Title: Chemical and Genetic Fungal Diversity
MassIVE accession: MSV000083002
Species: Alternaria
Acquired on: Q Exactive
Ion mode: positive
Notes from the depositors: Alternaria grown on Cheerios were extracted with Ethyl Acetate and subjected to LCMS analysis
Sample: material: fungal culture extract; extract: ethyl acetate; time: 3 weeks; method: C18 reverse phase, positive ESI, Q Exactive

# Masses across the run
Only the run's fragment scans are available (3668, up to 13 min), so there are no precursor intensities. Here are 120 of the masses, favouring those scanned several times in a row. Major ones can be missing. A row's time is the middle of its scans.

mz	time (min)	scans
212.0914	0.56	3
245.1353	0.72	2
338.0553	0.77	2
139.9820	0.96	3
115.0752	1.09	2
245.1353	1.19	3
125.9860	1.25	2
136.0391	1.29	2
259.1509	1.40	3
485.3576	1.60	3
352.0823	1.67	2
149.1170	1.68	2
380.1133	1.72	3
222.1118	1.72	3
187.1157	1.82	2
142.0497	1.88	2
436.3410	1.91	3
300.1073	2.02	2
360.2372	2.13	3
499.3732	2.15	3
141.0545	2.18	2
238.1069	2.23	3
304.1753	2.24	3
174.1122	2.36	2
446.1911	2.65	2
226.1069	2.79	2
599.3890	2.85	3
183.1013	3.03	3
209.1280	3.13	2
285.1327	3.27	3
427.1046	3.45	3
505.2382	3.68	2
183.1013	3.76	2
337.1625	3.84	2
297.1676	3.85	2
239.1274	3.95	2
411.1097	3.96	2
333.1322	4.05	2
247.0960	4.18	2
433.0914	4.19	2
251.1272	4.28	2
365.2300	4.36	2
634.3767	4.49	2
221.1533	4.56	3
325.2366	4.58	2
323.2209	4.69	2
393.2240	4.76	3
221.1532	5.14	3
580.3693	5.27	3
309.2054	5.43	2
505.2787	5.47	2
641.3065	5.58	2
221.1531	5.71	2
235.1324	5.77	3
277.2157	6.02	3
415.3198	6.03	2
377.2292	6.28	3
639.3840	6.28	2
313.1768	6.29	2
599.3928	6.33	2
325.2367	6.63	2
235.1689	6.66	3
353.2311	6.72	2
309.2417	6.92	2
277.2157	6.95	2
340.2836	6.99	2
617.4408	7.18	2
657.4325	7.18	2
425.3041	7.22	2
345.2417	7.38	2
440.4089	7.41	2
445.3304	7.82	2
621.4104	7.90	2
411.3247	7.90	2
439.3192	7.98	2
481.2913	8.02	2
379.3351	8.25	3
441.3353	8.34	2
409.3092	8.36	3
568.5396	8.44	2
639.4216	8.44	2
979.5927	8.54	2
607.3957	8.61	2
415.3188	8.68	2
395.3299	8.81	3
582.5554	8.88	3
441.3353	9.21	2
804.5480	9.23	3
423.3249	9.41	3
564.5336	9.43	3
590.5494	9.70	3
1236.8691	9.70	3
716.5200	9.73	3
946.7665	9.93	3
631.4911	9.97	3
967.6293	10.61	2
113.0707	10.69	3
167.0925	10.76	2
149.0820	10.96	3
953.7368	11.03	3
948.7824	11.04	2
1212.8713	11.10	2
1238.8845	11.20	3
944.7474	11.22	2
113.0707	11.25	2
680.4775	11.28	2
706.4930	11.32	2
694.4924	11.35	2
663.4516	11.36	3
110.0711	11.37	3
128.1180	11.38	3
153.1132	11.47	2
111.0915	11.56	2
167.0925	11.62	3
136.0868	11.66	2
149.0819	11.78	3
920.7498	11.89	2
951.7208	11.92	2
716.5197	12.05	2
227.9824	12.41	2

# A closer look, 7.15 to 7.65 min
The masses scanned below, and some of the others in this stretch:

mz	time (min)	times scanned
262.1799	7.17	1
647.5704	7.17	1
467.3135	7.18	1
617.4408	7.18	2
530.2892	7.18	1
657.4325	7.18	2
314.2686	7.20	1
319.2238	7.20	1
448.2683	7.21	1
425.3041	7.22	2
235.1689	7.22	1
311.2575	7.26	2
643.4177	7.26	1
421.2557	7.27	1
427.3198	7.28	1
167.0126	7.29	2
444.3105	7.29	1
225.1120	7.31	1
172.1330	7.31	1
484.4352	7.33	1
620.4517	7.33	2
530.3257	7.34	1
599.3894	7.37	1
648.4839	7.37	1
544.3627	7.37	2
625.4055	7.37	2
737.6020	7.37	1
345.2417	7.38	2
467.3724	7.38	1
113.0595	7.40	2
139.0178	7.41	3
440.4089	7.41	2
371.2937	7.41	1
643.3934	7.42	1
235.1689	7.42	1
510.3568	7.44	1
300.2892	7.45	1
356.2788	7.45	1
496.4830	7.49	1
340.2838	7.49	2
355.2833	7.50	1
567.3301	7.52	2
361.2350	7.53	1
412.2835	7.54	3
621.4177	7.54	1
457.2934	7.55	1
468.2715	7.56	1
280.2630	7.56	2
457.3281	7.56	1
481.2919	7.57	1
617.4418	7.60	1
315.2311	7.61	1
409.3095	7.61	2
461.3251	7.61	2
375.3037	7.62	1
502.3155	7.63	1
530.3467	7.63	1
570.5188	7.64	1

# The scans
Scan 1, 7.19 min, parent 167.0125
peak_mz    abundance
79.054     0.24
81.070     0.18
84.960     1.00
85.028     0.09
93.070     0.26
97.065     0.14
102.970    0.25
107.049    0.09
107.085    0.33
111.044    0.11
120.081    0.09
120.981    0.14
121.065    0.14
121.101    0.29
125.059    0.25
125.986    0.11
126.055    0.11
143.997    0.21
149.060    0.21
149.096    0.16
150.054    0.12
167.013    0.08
Reads as calcium adduct ion (CaC5H7N2O2+). A better scan would help confirm this.

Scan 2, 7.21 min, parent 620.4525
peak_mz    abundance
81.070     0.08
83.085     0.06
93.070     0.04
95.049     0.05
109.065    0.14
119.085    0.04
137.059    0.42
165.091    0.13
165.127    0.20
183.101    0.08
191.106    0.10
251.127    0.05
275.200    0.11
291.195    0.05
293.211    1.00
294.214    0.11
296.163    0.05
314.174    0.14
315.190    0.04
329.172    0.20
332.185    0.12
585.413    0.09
Ion C36H62NO7+, likely [M+NH4]+ of C36H58O7; structure open.
Annotated peaks:
81.070 = C6H9+
83.085 = C6H11+
93.070 = C7H9+
95.049 = C6H7O+
109.065 = C7H9O+
119.085 = C9H11+
137.059 = C8H9O2+
165.091 = C10H13O2+
165.127 = C11H17O+
183.101 = C10H15O3+
191.106 = C12H15O2+
251.127 = C14H19O4+
275.200 = C18H27O2+
291.195 = C18H27O3+
293.211 = C18H29O3+
296.163 = C19H22NO2+
314.174 = C19H24NO3+
332.185 = C19H26NO4+
585.413 = C36H57O6+ (H2O + NH3 lost)

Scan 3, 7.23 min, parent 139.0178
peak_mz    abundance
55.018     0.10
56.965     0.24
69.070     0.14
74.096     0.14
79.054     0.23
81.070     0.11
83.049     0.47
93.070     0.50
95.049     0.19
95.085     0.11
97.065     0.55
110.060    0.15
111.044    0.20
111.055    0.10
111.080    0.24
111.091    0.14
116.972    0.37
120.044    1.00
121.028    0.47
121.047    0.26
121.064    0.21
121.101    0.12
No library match. Formula: undetermined.

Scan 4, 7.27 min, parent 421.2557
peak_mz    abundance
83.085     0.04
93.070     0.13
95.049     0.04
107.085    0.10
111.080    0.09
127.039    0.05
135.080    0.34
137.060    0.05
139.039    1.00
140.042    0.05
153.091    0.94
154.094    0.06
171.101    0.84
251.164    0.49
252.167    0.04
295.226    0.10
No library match. Formula: undetermined. Fragments with one fitting formula: 171.101 C9H15O3+, 153.091 C9H13O2+, 139.039 C7H7O3+, 135.080 C9H11O+, 111.080 C7H11O+, 107.085 C8H11+, 93.070 C7H9+.

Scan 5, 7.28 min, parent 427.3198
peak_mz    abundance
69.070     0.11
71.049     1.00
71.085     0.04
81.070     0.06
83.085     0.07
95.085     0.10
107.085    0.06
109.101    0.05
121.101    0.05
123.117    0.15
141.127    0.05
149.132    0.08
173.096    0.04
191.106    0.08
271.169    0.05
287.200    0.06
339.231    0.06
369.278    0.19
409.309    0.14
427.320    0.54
The ion is C28H43O3+.
Annotated peaks:
69.070 = C5H9+
71.049 = C4H7O+
71.085 = C5H11+
81.070 = C6H9+
83.085 = C6H11+
95.085 = C7H11+
107.085 = C8H11+
109.101 = C8H13+
123.117 = C9H15+
141.127 = C9H17O+
149.132 = C11H17+
173.096 = C12H13O+
191.106 = C12H15O2+
271.169 = C18H23O2+
287.200 = C19H27O2+
339.231 = C23H31O2+ (C5H12O lost)
369.278 = C25H37O2+ (C3H6O lost)
409.309 = C28H41O2+ (H2O lost)
427.320 = precursor

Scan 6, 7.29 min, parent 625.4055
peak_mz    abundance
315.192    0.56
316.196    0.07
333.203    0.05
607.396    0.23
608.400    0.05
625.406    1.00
Best ion formula, uncertain: C36H58NaO7+.
Annotated peaks:
315.192 = C18H28NaO3+
333.203 = C18H30NaO4+
607.396 = C36H56NaO6+ (H2O lost)
625.406 = precursor

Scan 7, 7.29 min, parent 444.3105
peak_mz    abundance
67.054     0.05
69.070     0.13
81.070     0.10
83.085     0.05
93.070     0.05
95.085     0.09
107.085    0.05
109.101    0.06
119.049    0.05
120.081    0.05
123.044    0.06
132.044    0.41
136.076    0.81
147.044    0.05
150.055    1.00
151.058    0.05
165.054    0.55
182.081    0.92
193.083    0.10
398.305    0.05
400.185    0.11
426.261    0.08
Tentatively the lipid FA 18:2 amide of tyrosine (C27H41NO4, [M+H]+).
Annotated peaks:
67.054 = C5H7+
69.070 = C5H9+
81.070 = C6H9+
83.085 = C6H11+
93.070 = C7H9+
95.085 = C7H11+
107.085 = C8H11+
109.101 = C8H13+
119.049 = C8H7O+
120.081 = C8H10N+
123.044 = C7H7O2+
132.044 = C8H6NO+
136.076 = C8H10NO+
147.044 = C9H7O2+
150.055 = C8H8NO2+
165.054 = C9H9O3+
182.081 = C9H12NO3+
398.305 = C26H40NO2+ (CH2O2 lost)

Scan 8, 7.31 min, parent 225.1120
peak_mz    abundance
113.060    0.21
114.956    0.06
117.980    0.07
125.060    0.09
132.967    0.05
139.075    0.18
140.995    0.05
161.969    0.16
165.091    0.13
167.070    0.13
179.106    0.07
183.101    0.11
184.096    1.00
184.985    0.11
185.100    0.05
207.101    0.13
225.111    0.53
Ion C12H17O4+, likely [M+H]+ of C12H16O4; structure open.

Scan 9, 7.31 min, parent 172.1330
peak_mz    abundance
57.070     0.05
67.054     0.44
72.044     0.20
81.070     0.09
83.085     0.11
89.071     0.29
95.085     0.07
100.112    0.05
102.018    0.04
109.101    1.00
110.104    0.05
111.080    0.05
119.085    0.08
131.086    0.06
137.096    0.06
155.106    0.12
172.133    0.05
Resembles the [M+H]+ spectrum of FA 9:2 (m/z 155.1067); the precursor differs by +H3N. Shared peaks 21, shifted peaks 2. Ion formula C9H18NO2+. The link is tentative.
Annotated peaks:
57.070 = C4H9+
67.054 = C5H7+
81.070 = C6H9+ (C3H9NO2 lost)
83.085 = C6H11+ (C3H7NO2 lost)
95.085 = C7H11+ (C2H7NO2 lost)
100.112 = C6H14N+ (C3H4O2 lost)
109.101 = C8H13+ (CH5NO2 lost)
111.080 = C7H11O+ (C2H7NO lost)
119.085 = C9H11+ (2 H2O + NH3 lost)
137.096 = C9H13O+ (H2O + NH3 lost)
155.106 = C9H15O2+ (NH3 lost)
172.133 = precursor

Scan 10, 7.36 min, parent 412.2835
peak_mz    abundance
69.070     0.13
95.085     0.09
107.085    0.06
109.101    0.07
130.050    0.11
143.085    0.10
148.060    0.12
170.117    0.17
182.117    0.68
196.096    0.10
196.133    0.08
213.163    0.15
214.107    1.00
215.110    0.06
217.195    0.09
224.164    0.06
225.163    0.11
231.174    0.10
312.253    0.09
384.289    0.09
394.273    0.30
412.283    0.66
The ion is C26H38NO3+. Class: Prenol lipids.
Annotated peaks:
69.070 = C5H9+
95.085 = C7H11+
107.085 = C8H11+
109.101 = C8H13+
130.050 = C5H8NO3+
143.085 = C11H11+
170.117 = C9H16NO2+
182.117 = C10H16NO2+
196.096 = C10H14NO3+
196.133 = C11H18NO2+
213.163 = C16H21+
217.195 = C16H25+
224.164 = C13H22NO2+
225.163 = C17H21+
231.174 = C16H23O+
312.253 = C18H34NO3+
384.289 = C25H38NO2+ (CO lost)
394.273 = C26H36NO2+ (H2O lost)
412.283 = precursor

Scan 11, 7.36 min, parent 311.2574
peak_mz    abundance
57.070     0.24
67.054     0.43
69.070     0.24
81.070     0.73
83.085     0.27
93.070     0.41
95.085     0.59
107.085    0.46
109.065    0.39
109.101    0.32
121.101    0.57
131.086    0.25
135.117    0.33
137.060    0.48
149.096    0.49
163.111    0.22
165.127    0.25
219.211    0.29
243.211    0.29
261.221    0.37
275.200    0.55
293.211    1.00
The ion is C19H35O3+.
Annotated peaks:
57.070 = C4H9+
67.054 = C5H7+
69.070 = C5H9+
81.070 = C6H9+
83.085 = C6H11+
93.070 = C7H9+
95.085 = C7H11+
107.085 = C8H11+
109.065 = C7H9O+
109.101 = C8H13+
131.086 = C10H11+
135.117 = C10H15+
137.060 = C8H9O2+
149.096 = C10H13O+
163.111 = C11H15O+
165.127 = C11H17O+
219.211 = C16H27+ (C3H8O3 lost)
243.211 = C18H27+
261.221 = C18H29O+

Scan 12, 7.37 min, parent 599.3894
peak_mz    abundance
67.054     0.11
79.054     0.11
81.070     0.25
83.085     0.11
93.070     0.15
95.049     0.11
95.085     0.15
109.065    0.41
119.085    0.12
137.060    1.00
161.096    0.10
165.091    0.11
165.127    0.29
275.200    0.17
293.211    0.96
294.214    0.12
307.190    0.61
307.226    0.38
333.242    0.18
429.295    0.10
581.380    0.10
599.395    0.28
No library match. Tentative formulas, best first: C31H55N2O9+ 0.73. If right, neutral C31H54N2O9, [M+H]+. Under C31H55N2O9+: peaks explained: 581.380 C31H53N2O8+, 429.295 C22H41N2O6+, 333.242 C21H33O3+, 307.226 C19H31O3+, 307.190 C18H27O4+, 293.211 C18H29O3+, 275.200 C18H27O2+, 165.127 C11H17O+, 165.091 C10H13O2+, 161.096 C11H13O+, 137.060 C8H9O2+, 119.085 C9H11+, 109.065 C7H9O+, 95.085 C7H11+, 95.049 C6H7O+, 93.070 C7H9+, 83.085 C6H11+, 81.070 C6H9+, 79.054 C6H7+, 67.054 C5H7+. Losses from the precursor: H2O to 581.380.

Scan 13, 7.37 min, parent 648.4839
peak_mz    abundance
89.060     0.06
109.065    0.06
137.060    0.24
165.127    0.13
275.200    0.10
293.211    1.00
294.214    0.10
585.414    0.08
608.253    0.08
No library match. Tentative formulas, best first: C38H66NO7+ 0.14. Fragments with one fitting formula: 165.127 C11H17O+, 137.060 C8H9O2+, 109.065 C7H9O+, 89.060 C4H9O2+.

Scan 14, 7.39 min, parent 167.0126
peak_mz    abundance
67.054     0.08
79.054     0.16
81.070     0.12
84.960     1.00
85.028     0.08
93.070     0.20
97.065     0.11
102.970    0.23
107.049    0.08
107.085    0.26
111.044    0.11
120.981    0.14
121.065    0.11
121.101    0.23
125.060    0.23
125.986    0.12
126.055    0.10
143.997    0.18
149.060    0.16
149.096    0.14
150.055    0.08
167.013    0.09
Best ion formula, uncertain: C11H3O2+. May be an in-source fragment.

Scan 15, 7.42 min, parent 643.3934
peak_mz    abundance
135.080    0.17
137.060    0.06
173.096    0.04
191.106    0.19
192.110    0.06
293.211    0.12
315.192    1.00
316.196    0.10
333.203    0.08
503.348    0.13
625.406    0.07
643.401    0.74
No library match. Formula: undetermined. Fragments with one fitting formula: 137.060 C8H9O2+, 135.080 C9H11O+.

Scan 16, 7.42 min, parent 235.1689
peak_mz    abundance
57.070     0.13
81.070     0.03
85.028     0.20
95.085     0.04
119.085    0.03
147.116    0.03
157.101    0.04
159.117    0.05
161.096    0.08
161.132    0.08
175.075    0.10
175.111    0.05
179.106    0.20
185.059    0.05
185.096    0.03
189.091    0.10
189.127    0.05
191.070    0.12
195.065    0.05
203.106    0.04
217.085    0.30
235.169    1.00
Ion C15H23O2+, likely [M+H]+ of C15H22O2; structure open.
Annotated peaks:
57.070 = C4H9+
81.070 = C6H9+
85.028 = C4H5O2+
95.085 = C7H11+
119.085 = C9H11+
147.116 = C11H15+ (C4H8O2 lost)
157.101 = C12H13+
159.117 = C12H15+ (C3H8O2 lost)
161.096 = C11H13O+ (C4H10O lost)
161.132 = C12H17+ (C3H6O2 lost)
175.111 = C12H15O+ (C3H8O lost)
179.106 = C11H15O2+ (C4H8 lost)
189.127 = C13H17O+ (C2H6O lost)
235.169 = precursor
Chance of each structure for C15H22O2 [M+H]+:
0.37 3,5-Ditert-butyl-4-hydroxybenzaldehyde, CC(C)(C)c1cc(C=O)cc(C(C)(C)C)c1O
0.19 3,5-Di-tert-butylsalicylaldehyde, CC(C)(C)c1cc(C=O)c(O)c(C(C)(C)C)c1
0.04 3,5-Di-tert-butylbenzoic acid, CC(C)(C)c1cc(C(=O)O)cc(C(C)(C)C)c1
0.40 not listed

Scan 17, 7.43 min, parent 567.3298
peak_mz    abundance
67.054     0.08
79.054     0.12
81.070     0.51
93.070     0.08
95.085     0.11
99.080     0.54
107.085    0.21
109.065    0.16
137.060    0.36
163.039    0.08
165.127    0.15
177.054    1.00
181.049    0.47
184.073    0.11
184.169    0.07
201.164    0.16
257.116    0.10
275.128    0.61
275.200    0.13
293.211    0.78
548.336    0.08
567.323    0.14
Best ion formula, uncertain: C34H47O7+. Another ion of the same compound would help confirm this.
Annotated peaks:
67.054 = C5H7+
79.054 = C6H7+
81.070 = C6H9+
93.070 = C7H9+
95.085 = C7H11+
99.080 = C6H11O+
107.085 = C8H11+
109.065 = C7H9O+
137.060 = C8H9O2+
163.039 = C9H7O3+
165.127 = C11H17O+
177.054 = C10H9O3+
181.049 = C9H9O4+
201.164 = C15H21+
275.128 = C16H19O4+
275.200 = C18H27O2+
293.211 = C18H29O3+

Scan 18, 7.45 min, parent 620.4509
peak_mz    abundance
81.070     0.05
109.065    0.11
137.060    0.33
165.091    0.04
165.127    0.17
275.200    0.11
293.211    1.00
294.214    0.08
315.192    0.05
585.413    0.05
Ion C36H62NO7+, likely [M+NH4]+ of C36H58O7; structure open.
Annotated peaks:
81.070 = C6H9+
109.065 = C7H9O+
137.060 = C8H9O2+
165.091 = C10H13O2+
165.127 = C11H17O+
275.200 = C18H27O2+
293.211 = C18H29O3+
585.413 = C36H57O6+ (H2O + NH3 lost)

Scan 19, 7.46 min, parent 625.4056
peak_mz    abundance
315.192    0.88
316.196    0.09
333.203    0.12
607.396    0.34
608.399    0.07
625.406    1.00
Best ion formula, uncertain: C36H58NaO7+.
Annotated peaks:
315.192 = C18H28NaO3+
333.203 = C18H30NaO4+
607.396 = C36H56NaO6+ (H2O lost)
625.406 = precursor

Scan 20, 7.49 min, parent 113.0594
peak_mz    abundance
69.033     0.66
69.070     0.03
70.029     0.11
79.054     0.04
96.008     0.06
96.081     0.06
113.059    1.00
[M+H-H2O]+ of C6H10O3; best candidate, uncertain: (Hydroxyethyl)methacrylate, C=C(C)C(=O)OCCO.
Annotated peaks:
69.033 = C4H5O+ (C2H4O lost)
69.070 = C5H9+ (CO2 lost)
113.059 = precursor
Chance of each structure for C6H10O3 [M+H-H2O]+:
0.67 (Hydroxyethyl)methacrylate, C=C(C)C(=O)OCCO
0.33 not listed

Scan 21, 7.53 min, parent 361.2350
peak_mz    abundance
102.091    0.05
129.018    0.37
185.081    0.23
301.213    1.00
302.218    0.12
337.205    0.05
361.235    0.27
Best ion formula, uncertain: C22H33O4+. A better scan would help confirm this.

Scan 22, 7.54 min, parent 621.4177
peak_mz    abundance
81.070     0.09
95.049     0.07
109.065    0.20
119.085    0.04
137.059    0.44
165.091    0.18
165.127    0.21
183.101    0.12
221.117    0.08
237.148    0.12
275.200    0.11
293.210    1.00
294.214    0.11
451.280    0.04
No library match. Tentative formulas, best first: C30H62NaO11+ 0.18; C32H61O11+ 0.18; C36H61O6S+ 0.11. Fragments with one fitting formula: 165.127 C11H17O+, 137.059 C8H9O2+, 109.065 C7H9O+, 95.049 C6H7O+, 81.070 C6H9+.

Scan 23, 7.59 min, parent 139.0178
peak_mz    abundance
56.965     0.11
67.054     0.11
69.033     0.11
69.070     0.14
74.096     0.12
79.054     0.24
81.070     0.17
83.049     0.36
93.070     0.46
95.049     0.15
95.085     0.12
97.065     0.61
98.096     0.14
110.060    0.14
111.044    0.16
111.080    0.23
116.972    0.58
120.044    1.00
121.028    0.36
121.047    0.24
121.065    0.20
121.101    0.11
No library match. Formula: undetermined.

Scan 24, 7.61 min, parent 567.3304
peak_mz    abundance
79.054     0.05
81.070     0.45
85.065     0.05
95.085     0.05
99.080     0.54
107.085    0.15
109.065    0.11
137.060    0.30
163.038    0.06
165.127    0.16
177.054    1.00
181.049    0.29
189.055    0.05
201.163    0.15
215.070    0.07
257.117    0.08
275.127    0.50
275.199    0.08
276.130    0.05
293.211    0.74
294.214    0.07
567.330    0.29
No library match. Tentative formulas, best first: C34H47O7+ 0.87. Under C34H47O7+: fragment formulas: 293.211 C18H29O3+, 275.199 C18H27O2+, 275.127 C16H19O4+, 257.117 C16H17O3+, 215.070 C13H11O3+, 201.163 C15H21+, 189.055 C11H9O3+, 181.049 C9H9O4+, 177.054 C10H9O3+, 165.127 C11H17O+, 163.038 C9H7O3+, 137.060 C8H9O2+, 109.065 C7H9O+, 107.085 C8H11+, 99.080 C6H11O+, 95.085 C7H11+, 85.065 C5H9O+, 81.070 C6H9+, 79.054 C6H7+.

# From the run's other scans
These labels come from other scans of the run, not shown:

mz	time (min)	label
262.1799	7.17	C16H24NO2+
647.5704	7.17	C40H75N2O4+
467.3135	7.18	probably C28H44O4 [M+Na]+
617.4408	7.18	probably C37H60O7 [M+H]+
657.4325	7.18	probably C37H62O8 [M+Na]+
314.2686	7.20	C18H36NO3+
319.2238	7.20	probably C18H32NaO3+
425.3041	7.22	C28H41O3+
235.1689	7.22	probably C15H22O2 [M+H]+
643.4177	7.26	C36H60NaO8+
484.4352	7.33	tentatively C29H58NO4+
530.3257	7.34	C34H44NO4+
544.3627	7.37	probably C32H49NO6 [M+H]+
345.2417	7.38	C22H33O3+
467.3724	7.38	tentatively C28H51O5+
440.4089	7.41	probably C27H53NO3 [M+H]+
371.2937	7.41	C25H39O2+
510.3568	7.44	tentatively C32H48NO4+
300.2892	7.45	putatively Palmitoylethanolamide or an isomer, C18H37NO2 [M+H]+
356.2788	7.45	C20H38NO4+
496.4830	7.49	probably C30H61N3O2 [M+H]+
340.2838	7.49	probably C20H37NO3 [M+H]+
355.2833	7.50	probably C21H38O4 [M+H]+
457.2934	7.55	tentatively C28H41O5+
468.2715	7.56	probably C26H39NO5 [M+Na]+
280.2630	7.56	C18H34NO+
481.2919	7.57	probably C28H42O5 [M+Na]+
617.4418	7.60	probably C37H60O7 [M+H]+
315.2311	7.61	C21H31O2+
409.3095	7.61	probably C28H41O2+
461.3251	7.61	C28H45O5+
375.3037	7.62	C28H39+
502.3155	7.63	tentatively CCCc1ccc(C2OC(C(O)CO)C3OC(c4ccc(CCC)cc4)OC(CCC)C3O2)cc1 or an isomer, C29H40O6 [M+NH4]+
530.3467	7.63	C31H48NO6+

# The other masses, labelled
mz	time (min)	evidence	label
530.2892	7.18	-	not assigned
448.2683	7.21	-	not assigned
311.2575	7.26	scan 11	C19H35O3+
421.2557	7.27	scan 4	not assigned
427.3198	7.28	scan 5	C28H43O3+
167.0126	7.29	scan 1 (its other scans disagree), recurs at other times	probably a calcium adduct ion (perhaps background, or a peak's tail)
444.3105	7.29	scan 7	tentatively FA 18:2 amide of tyrosine, C27H41NO4 [M+H]+
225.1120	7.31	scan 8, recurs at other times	probably C12H16O4 [M+H]+ (perhaps background, or a peak's tail)
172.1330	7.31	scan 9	C9H18NO2+
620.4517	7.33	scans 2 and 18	probably C36H58O7 [M+NH4]+
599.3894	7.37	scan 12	not assigned
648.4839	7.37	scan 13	not assigned
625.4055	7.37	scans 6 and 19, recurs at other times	tentatively C36H58NaO7+ (perhaps background, or a peak's tail)
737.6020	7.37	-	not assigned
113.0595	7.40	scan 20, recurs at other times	tentatively (Hydroxyethyl)methacrylate, C6H10O3 [M+H-H2O]+, usually a lab contaminant (perhaps background, or a peak's tail)
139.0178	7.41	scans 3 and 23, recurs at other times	not assigned (perhaps background, or a peak's tail)
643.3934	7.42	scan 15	not assigned
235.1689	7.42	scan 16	probably C15H22O2 [M+H]+
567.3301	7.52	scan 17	tentatively C34H47O7+
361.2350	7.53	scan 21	tentatively C22H33O4+
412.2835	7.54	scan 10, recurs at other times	C26H38NO3+ (perhaps background, or a peak's tail)
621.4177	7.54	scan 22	not assigned
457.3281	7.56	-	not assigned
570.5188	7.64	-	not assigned